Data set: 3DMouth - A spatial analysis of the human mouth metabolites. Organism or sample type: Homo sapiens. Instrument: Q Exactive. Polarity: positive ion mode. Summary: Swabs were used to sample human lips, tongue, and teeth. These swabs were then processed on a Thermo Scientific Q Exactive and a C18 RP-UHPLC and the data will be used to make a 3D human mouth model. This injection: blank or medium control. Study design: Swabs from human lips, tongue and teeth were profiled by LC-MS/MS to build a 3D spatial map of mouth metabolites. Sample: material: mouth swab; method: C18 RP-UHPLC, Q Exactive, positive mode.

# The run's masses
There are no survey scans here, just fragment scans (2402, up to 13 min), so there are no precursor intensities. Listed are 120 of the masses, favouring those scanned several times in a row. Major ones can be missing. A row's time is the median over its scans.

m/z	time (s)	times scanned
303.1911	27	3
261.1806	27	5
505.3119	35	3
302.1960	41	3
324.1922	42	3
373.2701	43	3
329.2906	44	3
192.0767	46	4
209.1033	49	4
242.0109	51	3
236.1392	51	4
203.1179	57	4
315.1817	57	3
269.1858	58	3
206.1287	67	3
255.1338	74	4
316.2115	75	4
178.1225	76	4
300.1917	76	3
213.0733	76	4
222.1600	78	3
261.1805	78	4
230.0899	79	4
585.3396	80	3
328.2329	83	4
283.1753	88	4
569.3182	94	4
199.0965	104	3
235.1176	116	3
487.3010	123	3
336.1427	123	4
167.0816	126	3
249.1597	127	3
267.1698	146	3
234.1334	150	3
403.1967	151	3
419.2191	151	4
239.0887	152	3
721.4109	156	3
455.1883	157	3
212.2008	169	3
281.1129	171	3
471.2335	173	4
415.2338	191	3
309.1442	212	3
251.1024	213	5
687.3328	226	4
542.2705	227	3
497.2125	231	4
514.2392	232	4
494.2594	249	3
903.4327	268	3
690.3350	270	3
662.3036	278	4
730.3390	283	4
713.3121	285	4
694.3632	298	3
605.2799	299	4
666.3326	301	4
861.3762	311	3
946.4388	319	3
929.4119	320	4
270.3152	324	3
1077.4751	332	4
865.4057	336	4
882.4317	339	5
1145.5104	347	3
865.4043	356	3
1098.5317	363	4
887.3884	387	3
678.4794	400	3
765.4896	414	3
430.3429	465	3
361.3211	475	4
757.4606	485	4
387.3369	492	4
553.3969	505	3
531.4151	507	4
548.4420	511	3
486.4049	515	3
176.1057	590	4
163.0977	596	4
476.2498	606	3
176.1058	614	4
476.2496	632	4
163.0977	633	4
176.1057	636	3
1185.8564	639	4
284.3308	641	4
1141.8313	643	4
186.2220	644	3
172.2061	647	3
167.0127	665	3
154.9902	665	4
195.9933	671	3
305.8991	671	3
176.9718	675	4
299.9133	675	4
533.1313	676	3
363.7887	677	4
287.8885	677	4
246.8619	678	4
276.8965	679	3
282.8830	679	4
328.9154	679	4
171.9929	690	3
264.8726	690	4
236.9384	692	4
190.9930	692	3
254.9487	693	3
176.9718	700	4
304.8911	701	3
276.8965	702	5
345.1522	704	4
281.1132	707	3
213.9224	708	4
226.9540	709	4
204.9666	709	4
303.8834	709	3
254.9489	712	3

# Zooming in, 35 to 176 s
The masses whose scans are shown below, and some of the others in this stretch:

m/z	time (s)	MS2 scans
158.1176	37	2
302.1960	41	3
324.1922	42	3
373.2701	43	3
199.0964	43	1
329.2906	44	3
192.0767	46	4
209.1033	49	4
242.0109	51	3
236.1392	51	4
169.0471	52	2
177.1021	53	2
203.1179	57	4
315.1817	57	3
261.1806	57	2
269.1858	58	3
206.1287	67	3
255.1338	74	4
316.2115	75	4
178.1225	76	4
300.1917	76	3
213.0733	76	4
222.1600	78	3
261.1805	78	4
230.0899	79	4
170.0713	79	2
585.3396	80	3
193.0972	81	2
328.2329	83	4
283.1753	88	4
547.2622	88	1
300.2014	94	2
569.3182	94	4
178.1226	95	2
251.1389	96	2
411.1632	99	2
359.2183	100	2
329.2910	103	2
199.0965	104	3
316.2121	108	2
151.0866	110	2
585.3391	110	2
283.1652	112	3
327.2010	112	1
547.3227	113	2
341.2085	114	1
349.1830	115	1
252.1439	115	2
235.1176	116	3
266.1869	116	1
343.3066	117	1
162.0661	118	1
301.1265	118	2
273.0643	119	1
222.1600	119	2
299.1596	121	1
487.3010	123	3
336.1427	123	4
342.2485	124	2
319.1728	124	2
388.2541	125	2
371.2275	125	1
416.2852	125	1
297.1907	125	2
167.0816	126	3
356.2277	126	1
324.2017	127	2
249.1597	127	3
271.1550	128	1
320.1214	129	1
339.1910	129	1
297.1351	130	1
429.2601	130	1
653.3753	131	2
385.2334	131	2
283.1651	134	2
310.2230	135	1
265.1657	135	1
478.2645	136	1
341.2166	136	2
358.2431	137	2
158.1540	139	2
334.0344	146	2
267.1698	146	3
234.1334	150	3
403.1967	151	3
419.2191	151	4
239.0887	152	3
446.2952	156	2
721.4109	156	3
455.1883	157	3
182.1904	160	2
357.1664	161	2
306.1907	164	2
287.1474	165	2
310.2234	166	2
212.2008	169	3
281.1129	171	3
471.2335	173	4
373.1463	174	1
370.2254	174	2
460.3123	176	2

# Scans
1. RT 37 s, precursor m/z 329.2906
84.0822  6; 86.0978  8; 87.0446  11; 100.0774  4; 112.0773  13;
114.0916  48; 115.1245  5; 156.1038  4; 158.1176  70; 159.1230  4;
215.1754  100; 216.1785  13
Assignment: Small ions: 112.0773 C6H10NO+, 87.0446 C4H7O2+, 86.0978 C5H12N+, 84.0822 C5H10N+. Formula candidates: C17H37N4O2+, score 0.08. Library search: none.

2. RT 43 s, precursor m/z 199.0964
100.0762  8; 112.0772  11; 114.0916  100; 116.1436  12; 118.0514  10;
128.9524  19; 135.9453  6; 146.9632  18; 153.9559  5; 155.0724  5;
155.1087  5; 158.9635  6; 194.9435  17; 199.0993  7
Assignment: Tentative composition C10H15O4+. This ion alone may not settle the call. Some main peaks are unassigned, so the spectrum may be mixed.

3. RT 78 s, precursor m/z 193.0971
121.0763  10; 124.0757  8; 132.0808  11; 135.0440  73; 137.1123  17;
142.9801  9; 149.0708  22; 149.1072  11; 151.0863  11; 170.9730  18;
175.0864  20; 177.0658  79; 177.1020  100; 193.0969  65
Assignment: Ion formula C10H13N2O2+; adduct and structure open. Estimated probability 0.97.
Assigned peaks: 121.0763 C7H9N2+ (loss of C3H4O2); 124.0757 C7H10NO+ (loss of C3H3NO); 132.0808 C9H10N+ (loss of CH3NO2); 135.0440 C8H7O2+ (loss of C2H6N2); 149.0708 C8H9N2O+ (loss of C2H4O); 149.1072 C9H13N2+ (loss of CO2); 151.0863 C8H11N2O+ (loss of C2H2O); 175.0864 C10H11N2O+ (loss of H2O); 177.0658 C9H9N2O2+ (loss of CH4); 193.0969 C10H13N2O2+ (precursor)

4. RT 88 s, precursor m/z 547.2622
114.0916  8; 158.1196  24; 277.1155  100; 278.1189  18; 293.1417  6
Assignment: Formula candidates: C33H36N2NaO4+, score 0.26. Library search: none.

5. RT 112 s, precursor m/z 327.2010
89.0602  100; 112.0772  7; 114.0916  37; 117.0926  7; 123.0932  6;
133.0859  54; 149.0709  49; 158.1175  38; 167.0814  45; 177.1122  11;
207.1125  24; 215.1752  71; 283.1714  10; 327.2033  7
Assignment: Tentatively heptaethylene glycol, OCCOCCOCCOCCOCCOCCOCCO or a related isomer (C14H30O8, [M+H]+). Some main peaks are unassigned, so the spectrum may be mixed.

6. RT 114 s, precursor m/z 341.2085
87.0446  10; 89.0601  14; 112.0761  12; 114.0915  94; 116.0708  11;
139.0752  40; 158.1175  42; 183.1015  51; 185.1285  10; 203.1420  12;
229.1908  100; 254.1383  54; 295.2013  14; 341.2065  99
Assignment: Neutral losses: CH2O2 to 295.2013. Formula candidates: C17H29N2O5+, score 0.90. The first would be C17H28N2O5 as [M+H]+. Under C17H29N2O5+: peaks explained: 295.2013 C16H27N2O3+, 254.1383 C13H20NO4+, 229.1908 C12H25N2O2+, 185.1285 C9H17N2O2+, 183.1015 C10H15O3+, 158.1175 C8H16NO2+, 139.0752 C8H11O2+, 116.0708 C5H10NO2+, 114.0915 C6H12NO+, 112.0761 C6H10NO+, 87.0446 C4H7O2+. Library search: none.

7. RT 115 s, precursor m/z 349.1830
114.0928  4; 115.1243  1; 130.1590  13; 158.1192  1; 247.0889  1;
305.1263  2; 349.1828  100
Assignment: Elutes with scan 5, and together they fit one molecule, C14H30O8, as [M+H]+ there and [M+Na]+ here. The ion is then C14H30NaO8+.

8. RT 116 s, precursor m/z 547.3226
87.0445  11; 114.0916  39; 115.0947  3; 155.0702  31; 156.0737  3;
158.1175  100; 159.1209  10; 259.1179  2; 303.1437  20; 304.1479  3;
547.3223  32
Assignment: Small ions: 87.0445 C4H7O2+. Formula candidates: C30H47N2O5S+, score 0.16. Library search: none.

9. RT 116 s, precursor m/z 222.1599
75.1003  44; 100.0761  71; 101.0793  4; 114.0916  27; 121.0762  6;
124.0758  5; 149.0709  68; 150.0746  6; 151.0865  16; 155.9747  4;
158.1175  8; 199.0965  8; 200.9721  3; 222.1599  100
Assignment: Likely formula C12H19N3O ([M+H]+, ion C12H20N3O+). Estimated probability 0.87. Likely class: Benzene and substituted derivatives.
Assigned peaks: 100.0761 C5H10NO+; 114.0916 C6H12NO+; 121.0762 C7H9N2+; 124.0758 C7H10NO+ (loss of C5H10N2); 149.0709 C8H9N2O+ (loss of C4H11N); 151.0865 C8H11N2O+ (loss of C4H9N); 222.1599 C12H20N3O+ (precursor)
Chance of each structure for C12H19N3O [M+H]+: 5% 3-(5-amino-2-methylphenyl)-1,1-diethylurea, CCN(CC)C(=O)Nc1cc(N)ccc1C; 5% 3-(3-amino-4-methylphenyl)-1,1-diethylurea, CCN(CC)C(=O)Nc1ccc(C)c(N)c1; 4% 3-(3-amino-2-methylphenyl)-1,1-diethylurea, CCN(CC)C(=O)Nc1cccc(N)c1C; 86% something else

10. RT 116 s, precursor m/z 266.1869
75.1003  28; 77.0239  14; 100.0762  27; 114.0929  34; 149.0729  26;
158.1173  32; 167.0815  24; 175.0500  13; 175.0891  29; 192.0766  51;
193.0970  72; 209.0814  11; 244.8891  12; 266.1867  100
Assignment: Ion formula C14H24N3O2+; adduct and structure open. A better scan would help confirm this.

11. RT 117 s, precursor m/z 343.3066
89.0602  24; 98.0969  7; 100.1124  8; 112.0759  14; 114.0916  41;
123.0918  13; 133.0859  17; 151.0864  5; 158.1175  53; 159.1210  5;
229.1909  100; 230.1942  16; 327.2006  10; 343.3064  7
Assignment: Small ions: 123.0918 C7H11N2+, 100.1124 C6H14N+, 98.0969 C6H12N+, 89.0602 C4H9O2+. Often a marker: 89.0602 (polyethylene glycol unit); isomers are possible. No confident formula. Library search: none.

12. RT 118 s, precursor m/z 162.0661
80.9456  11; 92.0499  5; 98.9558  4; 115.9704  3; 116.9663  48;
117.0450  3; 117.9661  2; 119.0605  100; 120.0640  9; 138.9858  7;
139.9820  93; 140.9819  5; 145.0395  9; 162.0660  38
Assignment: Likely formula C8H7N3O ([M+H]+, ion C8H8N3O+). Some main peaks are unassigned, so the spectrum may be mixed.

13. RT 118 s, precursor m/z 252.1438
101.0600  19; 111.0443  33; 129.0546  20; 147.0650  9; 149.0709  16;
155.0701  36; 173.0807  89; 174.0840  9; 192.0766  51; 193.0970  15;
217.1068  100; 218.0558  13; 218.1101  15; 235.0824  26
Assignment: Tentatively 6-[2-(2-hydroxyethoxy)ethoxy]-6-oxohexanoic acid, O=C(O)CCCCC(=O)OCCOCCO or a related isomer (C10H18O6, [M+NH4]+). Estimated probability 0.52.
Assigned peaks: 101.0600 C5H9O2+; 111.0443 C6H7O2+; 129.0546 C6H9O3+; 147.0650 C6H11O4+; 217.1068 C10H17O5+ (loss of H2O + NH3)
Chance of each structure for C10H18O6 [M+NH4]+: 41% 6-[2-(2-hydroxyethoxy)ethoxy]-6-oxohexanoic acid, O=C(O)CCCCC(=O)OCCOCCO; 22% bis(2-hydroxyethyl) hexanedioate, O=C(CCCCC(=O)OCCO)OCCO; 4% bis(2-hydroxyethyl) 3-methylpentanedioate, CC(CC(=O)OCCO)CC(=O)OCCO; 33% something else

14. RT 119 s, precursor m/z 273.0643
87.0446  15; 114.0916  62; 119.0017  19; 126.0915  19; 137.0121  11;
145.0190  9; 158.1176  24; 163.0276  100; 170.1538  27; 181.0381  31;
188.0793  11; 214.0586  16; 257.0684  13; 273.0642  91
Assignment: Small ions: 87.0446 C4H7O2+. No confident formula. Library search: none.

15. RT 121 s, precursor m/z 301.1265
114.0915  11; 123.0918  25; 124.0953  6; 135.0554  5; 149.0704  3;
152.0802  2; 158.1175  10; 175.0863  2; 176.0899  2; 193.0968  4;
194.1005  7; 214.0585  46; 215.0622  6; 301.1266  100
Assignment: Ion formula C12H22NaO7+; adduct and structure open. This ion alone may not settle the call.

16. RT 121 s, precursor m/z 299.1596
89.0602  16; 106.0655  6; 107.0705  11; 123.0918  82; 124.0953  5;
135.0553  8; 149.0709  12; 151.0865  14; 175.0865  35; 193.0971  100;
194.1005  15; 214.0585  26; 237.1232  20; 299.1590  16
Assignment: Tentative composition C14H23N2O5+. Estimated probability 0.81.
Assigned peaks: 89.0602 C4H9O2+; 106.0655 C7H8N+; 107.0705 C4H11O3+; 123.0918 C7H11N2+; 135.0553 C7H7N2O+; 149.0709 C8H9N2O+; 151.0865 C8H11N2O+; 193.0971 C10H13N2O2+; 237.1232 C12H17N2O3+ (loss of C2H6O2); 299.1590 C14H23N2O5+ (precursor)

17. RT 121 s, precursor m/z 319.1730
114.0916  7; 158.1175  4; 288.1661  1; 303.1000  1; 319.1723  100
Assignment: Ion formula C13H28NaO7+; adduct and structure open. This ion alone may not settle the call.

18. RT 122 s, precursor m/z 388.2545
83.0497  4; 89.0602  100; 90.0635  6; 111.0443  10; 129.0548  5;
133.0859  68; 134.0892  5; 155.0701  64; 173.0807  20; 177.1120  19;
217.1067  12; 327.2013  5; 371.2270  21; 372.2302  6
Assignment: Tentatively Octaethylene glycol, OCCOCCOCCOCCOCCOCCOCCOCCO (C16H34O9, [M+NH4]+). Estimated probability 0.54. Likely class: Organooxygen compounds.
Assigned peaks: 83.0497 C5H7O+; 89.0602 C4H9O2+; 111.0443 C6H7O2+; 129.0548 C6H9O3+; 133.0859 C6H13O3+; 177.1120 C8H17O4+; 327.2013 C14H31O8+ (loss of C2H7NO); 371.2270 C16H35O9+ (loss of NH3)
Chance of each structure for C16H34O9 [M+NH4]+: 54% Octaethylene glycol, OCCOCCOCCOCCOCCOCCOCCOCCO; 46% something else

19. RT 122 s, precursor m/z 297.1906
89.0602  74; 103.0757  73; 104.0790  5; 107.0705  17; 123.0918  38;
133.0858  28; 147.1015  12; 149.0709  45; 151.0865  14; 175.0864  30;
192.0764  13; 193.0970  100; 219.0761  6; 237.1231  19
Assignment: Ion formula C13H29O7+; adduct and structure open. Some main peaks are unassigned, so the spectrum may be mixed.

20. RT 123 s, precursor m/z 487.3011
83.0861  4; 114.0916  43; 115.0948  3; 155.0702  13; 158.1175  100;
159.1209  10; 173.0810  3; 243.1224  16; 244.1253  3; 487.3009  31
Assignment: Formula candidates: C28H43N2O3S+, score 0.18. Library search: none.

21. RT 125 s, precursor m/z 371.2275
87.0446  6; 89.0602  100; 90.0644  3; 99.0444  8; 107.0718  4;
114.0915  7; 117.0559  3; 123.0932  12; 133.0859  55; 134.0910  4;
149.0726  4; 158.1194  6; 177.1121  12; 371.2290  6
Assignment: Appears at about the same time as scan 18, and together they fit one molecule, C16H34O9, as [M+NH4]+ there and [M+H]+ here. Likely Octaethylene glycol, OCCOCCOCCOCCOCCOCCOCCOCCO (C16H34O9, [M+H]+). Estimated probability 0.90. Likely class: Organooxygen compounds.
Assigned peaks: 87.0446 C4H7O2+; 89.0602 C4H9O2+ (*CCOCCO); 99.0444 C5H7O2+; 133.0859 C6H13O3+ (*CCOCCOCCO); 177.1121 C8H17O4+ (*CCOCCOCCOCCO); 371.2290 C16H35O9+ (precursor)
Chance of each structure for C16H34O9 [M+H]+: 90% Octaethylene glycol, OCCOCCOCCOCCOCCOCCOCCOCCO; 10% something else

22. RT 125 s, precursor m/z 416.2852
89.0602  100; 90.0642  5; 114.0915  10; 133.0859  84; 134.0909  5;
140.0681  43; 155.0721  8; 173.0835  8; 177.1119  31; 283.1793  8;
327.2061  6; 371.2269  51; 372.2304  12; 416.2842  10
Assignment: Likely formula C18H38O9 ([M+NH4]+, ion C18H42NO9+). A better scan would help confirm this. Estimated probability 0.74.
Assigned peaks: 89.0602 C4H9O2+; 133.0859 C6H13O3+; 177.1119 C8H17O4+; 371.2269 C16H35O9+ (loss of C2H7N); 416.2842 C18H42NO9+ (precursor)
Chance of each structure for C18H38O9 [M+NH4]+: 30% 3,6,9,12,15,18,21,24-octaoxahexacosan-1-ol, CCOCCOCCOCCOCCOCCOCCOCCOCCO; 70% something else

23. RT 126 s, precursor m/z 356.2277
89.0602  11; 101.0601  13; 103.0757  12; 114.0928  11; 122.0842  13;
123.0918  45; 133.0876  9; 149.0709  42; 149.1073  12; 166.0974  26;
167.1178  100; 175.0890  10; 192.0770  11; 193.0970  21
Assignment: Small ions: 123.0918 C7H11N2+, 114.0928 C6H12NO+, 89.0602 C4H9O2+. No confident formula. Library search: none.

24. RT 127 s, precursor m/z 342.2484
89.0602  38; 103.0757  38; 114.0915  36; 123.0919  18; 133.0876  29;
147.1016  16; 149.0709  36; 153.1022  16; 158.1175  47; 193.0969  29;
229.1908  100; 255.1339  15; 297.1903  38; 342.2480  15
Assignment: Tentative composition C15H36NO7+. A better scan would help confirm this. Estimated probability 0.79.
Assigned peaks: 89.0602 C4H9O2+; 103.0757 C5H11O2+; 133.0876 C6H13O3+; 147.1016 C7H15O3+; 158.1175 C8H16NO2+; 297.1903 C13H29O7+ (loss of C2H7N); 342.2480 C15H36NO7+ (precursor)

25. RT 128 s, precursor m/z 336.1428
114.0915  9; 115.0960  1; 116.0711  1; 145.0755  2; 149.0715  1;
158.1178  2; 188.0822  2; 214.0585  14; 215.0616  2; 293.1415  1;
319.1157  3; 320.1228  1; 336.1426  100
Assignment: Likely formula C16H19N5O2 ([M+Na]+, ion C16H19N5NaO2+). Estimated probability 0.89.
Assigned peaks: 114.0915 C6H12NO+; 116.0711 C5H10NO2+; 158.1178 C8H16NO2+; 188.0822 C10H10N3O+; 214.0585 C9H9N3NaO2+; 319.1157 C16H16N4NaO2+ (loss of NH3); 336.1426 C16H19N5NaO2+ (precursor)

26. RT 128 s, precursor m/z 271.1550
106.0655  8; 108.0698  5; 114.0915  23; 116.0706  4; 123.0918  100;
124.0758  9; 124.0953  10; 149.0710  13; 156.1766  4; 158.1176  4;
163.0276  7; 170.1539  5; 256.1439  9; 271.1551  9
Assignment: Tentative composition C15H19N4O+. Estimated probability 0.54.
Assigned peaks: 106.0655 C7H8N+; 114.0915 C6H12NO+; 123.0918 C7H11N2+; 124.0758 C7H10NO+; 149.0710 C8H9N2O+; 271.1551 C15H19N4O+ (precursor)
Chance of each structure for C15H18N4O [M+H]+: 23% 1,3-bis(5-amino-2-methylphenyl)urea, Cc1ccc(N)cc1NC(=O)Nc1cc(N)ccc1C; 7% 1,3-bis(3-amino-4-methylphenyl)urea, Cc1ccc(NC(=O)Nc2ccc(C)c(N)c2)cc1N; 70% something else

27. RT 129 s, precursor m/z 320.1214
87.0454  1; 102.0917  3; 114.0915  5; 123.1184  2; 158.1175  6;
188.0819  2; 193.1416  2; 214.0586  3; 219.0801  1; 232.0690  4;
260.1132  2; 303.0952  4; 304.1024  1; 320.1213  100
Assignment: Likely formula C13H19N3O5 ([M+Na]+, ion C13H19N3NaO5+). Estimated probability 0.78.
Assigned peaks: 87.0454 C4H7O2+; 102.0917 C5H12NO+; 114.0915 C6H12NO+; 123.1184 C9H15+; 158.1175 C8H16NO2+; 188.0819 C10H10N3O+; 214.0586 C9H9N3NaO2+; 232.0690 C9H11N3NaO3+ (loss of C4H8O2); 303.0952 C13H16N2NaO5+ (loss of NH3); 320.1213 C13H19N3NaO5+ (precursor)

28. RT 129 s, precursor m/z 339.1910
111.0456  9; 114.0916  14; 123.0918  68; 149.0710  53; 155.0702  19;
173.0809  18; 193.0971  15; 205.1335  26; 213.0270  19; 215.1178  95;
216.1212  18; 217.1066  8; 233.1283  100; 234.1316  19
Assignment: Likely formula C17H26N2O5 ([M+H]+, ion C17H27N2O5+). Estimated probability 0.79.
Assigned peaks: 111.0456 C6H7O2+; 114.0916 C6H12NO+; 123.0918 C7H11N2+; 149.0710 C8H9N2O+; 193.0971 C10H13N2O2+; 205.1335 C12H17N2O+; 217.1066 C10H17O5+; 233.1283 C13H17N2O2+

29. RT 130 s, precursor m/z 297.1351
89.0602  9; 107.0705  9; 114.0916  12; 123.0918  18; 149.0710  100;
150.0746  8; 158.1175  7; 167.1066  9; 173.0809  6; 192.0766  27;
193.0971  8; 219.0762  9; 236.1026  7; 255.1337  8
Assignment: Tentative composition C16H17N4O2+. This ion alone may not settle the call. Estimated probability 0.56.
Assigned peaks: 114.0916 C6H12NO+; 123.0918 C7H11N2+; 149.0710 C8H9N2O+; 192.0766 C9H10N3O2+; 193.0971 C10H13N2O2+

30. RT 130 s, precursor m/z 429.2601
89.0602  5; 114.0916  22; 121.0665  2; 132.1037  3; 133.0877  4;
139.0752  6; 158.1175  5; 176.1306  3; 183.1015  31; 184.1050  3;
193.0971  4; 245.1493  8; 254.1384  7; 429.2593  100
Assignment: Small ions: 132.1037 C6H14NO2+, 121.0665 C8H9O+, 89.0602 C4H9O2+. Often a marker: 89.0602 (polyethylene glycol unit); isomers are possible. Formula candidates: C21H37N2O7+, score 0.16. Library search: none.

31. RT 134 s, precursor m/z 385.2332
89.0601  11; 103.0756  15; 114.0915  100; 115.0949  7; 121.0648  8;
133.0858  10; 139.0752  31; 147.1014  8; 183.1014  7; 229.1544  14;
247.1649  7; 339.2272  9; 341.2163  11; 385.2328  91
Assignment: Likely formula C19H32N2O6 ([M+H]+, ion C19H33N2O6+). Estimated probability 0.80.
Assigned peaks: 89.0601 C4H9O2+; 103.0756 C5H11O2+; 114.0915 C6H12NO+; 121.0648 C8H9O+; 133.0858 C6H13O3+; 139.0752 C8H11O2+; 147.1014 C7H15O3+; 183.1014 C10H15O3+; 229.1544 C11H21N2O3+; 247.1649 C11H23N2O4+; 339.2272 C18H31N2O4+ (loss of CH2O2); 385.2328 C19H33N2O6+ (precursor)

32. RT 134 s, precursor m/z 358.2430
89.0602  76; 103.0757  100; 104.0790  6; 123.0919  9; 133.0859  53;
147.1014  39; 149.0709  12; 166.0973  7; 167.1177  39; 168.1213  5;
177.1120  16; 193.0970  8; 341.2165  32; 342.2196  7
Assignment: Likely COCCOCCOCCOCCOCCOCCOCCO (C15H32O8, [M+NH4]+). Estimated probability 0.75. Likely class: Organooxygen compounds.
Assigned peaks: 89.0602 C4H9O2+; 103.0757 C5H11O2+ (*CCOCCOC); 133.0859 C6H13O3+; 147.1014 C7H15O3+ (*CCOCCOCCOC); 177.1120 C8H17O4+; 341.2165 C15H33O8+ (loss of NH3)
Chance of each structure for C15H32O8 [M+NH4]+: 75% COCCOCCOCCOCCOCCOCCOCCO; 25% something else

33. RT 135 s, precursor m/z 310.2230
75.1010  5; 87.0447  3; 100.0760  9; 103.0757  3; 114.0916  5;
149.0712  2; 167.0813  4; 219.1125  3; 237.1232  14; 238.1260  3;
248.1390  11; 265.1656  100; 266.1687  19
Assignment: Neutral losses: C2H7N to 265.1656. Formula candidates: C14H32NO6+, score 0.48. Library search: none.

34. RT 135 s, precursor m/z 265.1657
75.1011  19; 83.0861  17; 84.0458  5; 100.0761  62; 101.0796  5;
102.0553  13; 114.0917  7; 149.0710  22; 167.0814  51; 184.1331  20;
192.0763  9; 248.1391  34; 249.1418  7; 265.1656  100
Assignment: Likely formula C13H20N4O2 ([M+H]+, ion C13H21N4O2+). Estimated probability 0.73. Likely class: Benzene and substituted derivatives.
Assigned peaks: 83.0861 C6H11+; 84.0458 C4H6NO+; 100.0761 C5H10NO+; 102.0553 C4H8NO2+; 114.0917 C6H12NO+; 149.0710 C8H9N2O+; 167.0814 C8H11N2O2+ (loss of C5H10N2); 184.1331 C10H18NO2+ (loss of C3H3N3); 192.0763 C9H10N3O2+ (loss of C4H11N); 248.1391 C13H18N3O2+ (loss of NH3); 265.1656 C13H21N4O2+ (precursor)

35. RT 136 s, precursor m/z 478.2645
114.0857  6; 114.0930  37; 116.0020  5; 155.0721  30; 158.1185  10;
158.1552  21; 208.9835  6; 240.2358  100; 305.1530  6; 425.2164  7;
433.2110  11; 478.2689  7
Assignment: Small ions: 158.1552 C9H20NO+, 114.0930 C6H12NO+. No confident formula. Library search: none.

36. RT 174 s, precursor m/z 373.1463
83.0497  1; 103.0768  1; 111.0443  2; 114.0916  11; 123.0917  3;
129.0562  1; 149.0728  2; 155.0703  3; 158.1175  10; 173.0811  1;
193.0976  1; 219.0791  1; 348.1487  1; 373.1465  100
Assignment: Small ions: 103.0768 C5H11O2+. Formula candidates: C12H25N2O11+, score 0.38. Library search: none.

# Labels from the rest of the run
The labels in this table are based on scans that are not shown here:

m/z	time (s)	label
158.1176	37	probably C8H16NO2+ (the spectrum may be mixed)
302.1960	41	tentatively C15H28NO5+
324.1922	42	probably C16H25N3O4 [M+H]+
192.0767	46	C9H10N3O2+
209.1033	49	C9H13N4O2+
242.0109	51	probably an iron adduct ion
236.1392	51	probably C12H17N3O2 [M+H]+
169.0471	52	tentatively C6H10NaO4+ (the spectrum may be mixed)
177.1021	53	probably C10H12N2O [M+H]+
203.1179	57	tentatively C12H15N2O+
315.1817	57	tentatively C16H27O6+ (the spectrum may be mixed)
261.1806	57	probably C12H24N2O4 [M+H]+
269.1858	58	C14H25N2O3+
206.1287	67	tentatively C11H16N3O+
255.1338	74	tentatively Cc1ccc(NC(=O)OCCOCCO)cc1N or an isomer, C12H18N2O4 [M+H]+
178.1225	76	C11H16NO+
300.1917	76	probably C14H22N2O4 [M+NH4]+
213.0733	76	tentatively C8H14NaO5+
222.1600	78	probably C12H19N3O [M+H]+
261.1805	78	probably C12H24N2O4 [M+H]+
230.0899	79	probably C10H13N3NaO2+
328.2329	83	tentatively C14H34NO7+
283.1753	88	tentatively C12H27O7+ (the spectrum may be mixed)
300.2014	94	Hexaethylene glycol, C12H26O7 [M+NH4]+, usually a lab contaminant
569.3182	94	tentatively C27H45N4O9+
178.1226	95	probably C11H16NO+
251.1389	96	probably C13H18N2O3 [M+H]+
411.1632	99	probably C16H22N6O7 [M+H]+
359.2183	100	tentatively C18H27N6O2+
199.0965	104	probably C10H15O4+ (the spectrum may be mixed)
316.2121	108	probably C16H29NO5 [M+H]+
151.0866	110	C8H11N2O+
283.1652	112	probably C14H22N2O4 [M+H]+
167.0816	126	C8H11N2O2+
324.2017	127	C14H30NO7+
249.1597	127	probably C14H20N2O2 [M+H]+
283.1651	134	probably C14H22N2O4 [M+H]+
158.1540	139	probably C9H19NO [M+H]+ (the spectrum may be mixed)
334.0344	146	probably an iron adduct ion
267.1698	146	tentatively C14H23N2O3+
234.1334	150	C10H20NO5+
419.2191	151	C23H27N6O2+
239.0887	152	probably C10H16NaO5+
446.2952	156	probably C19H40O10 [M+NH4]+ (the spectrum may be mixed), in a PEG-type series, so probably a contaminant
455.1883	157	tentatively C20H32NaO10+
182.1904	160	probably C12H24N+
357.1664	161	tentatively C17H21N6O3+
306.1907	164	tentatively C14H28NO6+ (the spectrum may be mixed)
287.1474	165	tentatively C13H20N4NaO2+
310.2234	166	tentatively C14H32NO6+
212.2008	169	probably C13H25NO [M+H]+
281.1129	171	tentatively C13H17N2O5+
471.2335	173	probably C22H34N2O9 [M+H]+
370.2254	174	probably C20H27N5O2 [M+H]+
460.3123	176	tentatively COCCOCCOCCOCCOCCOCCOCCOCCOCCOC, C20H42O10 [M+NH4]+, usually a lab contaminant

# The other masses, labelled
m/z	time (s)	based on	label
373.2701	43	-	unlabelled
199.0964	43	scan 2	tentatively C10H15O4+ (the spectrum may be mixed)
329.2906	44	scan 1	unlabelled
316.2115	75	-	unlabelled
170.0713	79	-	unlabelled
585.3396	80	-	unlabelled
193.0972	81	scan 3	C10H13N2O2+
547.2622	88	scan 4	unlabelled
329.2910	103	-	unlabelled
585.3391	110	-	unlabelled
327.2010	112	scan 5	tentatively heptaethylene glycol or an isomer, C14H30O8 [M+H]+ (the spectrum may be mixed), usually a lab contaminant
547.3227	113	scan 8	unlabelled
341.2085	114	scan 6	unlabelled
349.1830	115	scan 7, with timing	probably [M+Na]+ of the molecule that gives 327.2010 (tentatively heptaethylene glycol or an isomer), usually a lab contaminant
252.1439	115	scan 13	tentatively 6-[2-(2-hydroxyethoxy)ethoxy]-6-oxohexanoic acid or an isomer, C10H18O6 [M+NH4]+, usually a lab contaminant
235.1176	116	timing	probably [M+H]+ of the molecule that gives 252.1439 (C10H18O6), usually a lab contaminant
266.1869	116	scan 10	probably C14H24N3O2+
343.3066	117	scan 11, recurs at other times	unlabelled (perhaps background, or a peak's tail)
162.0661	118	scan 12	probably C8H7N3O [M+H]+ (the spectrum may be mixed)
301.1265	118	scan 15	probably C12H22NaO7+
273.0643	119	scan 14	unlabelled
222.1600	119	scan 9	probably C12H19N3O [M+H]+
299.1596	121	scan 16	tentatively C14H23N2O5+
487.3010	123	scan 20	unlabelled
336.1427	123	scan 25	probably C16H19N5O2 [M+Na]+
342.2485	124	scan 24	tentatively C15H36NO7+, in a PEG-type series, so probably a contaminant
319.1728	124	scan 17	probably C13H28NaO7+
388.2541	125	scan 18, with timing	probably [M+NH4]+ of the molecule that gives 371.2275 (likely Octaethylene glycol), usually a lab contaminant
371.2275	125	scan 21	likely Octaethylene glycol, C16H34O9 [M+H]+, usually a lab contaminant
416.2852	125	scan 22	probably C18H38O9 [M+NH4]+
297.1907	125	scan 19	probably C13H29O7+ (the spectrum may be mixed), in a PEG-type series, so probably a contaminant
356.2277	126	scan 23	unlabelled
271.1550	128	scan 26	tentatively C15H19N4O+
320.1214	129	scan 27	probably C13H19N3O5 [M+Na]+
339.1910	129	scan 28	probably C17H26N2O5 [M+H]+
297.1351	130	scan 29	tentatively C16H17N4O2+
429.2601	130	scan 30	unlabelled
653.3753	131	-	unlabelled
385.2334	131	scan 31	probably C19H32N2O6 [M+H]+
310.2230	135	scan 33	unlabelled
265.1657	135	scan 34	probably C13H20N4O2 [M+H]+
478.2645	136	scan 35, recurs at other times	unlabelled (perhaps background, or a peak's tail)
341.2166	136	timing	probably [M+H]+ of the molecule that gives 358.2431 (likely COCCOCCOCCOCCOCCOCCOCCO), usually a lab contaminant
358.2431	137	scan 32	likely COCCOCCOCCOCCOCCOCCOCCO, C15H32O8 [M+NH4]+, usually a lab contaminant
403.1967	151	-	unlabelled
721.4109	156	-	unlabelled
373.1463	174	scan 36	unlabelled

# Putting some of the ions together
- At 112 s, 2 masses probably come from one molecule, tentatively heptaethylene glycol or an isomer (C14H30O8), usually a lab contaminant: 327.2010 [M+H]+ and 349.1830 [M+Na]+.
- At 115 s, 2 masses probably come from one molecule, tentatively 6-[2-(2-hydroxyethoxy)ethoxy]-6-oxohexanoic acid or an isomer (C10H18O6), usually a lab contaminant: 252.1439 [M+NH4]+ and 235.1176 [M+H]+.
- At 125 s, 2 masses probably come from one molecule, likely Octaethylene glycol (C16H34O9), usually a lab contaminant: 371.2275 [M+H]+ and 388.2541 [M+NH4]+.
- At 137 s, 2 masses probably come from one molecule, likely COCCOCCOCCOCCOCCOCCOCCO (C15H32O8), usually a lab contaminant: 358.2431 [M+NH4]+ and 341.2166 [M+H]+.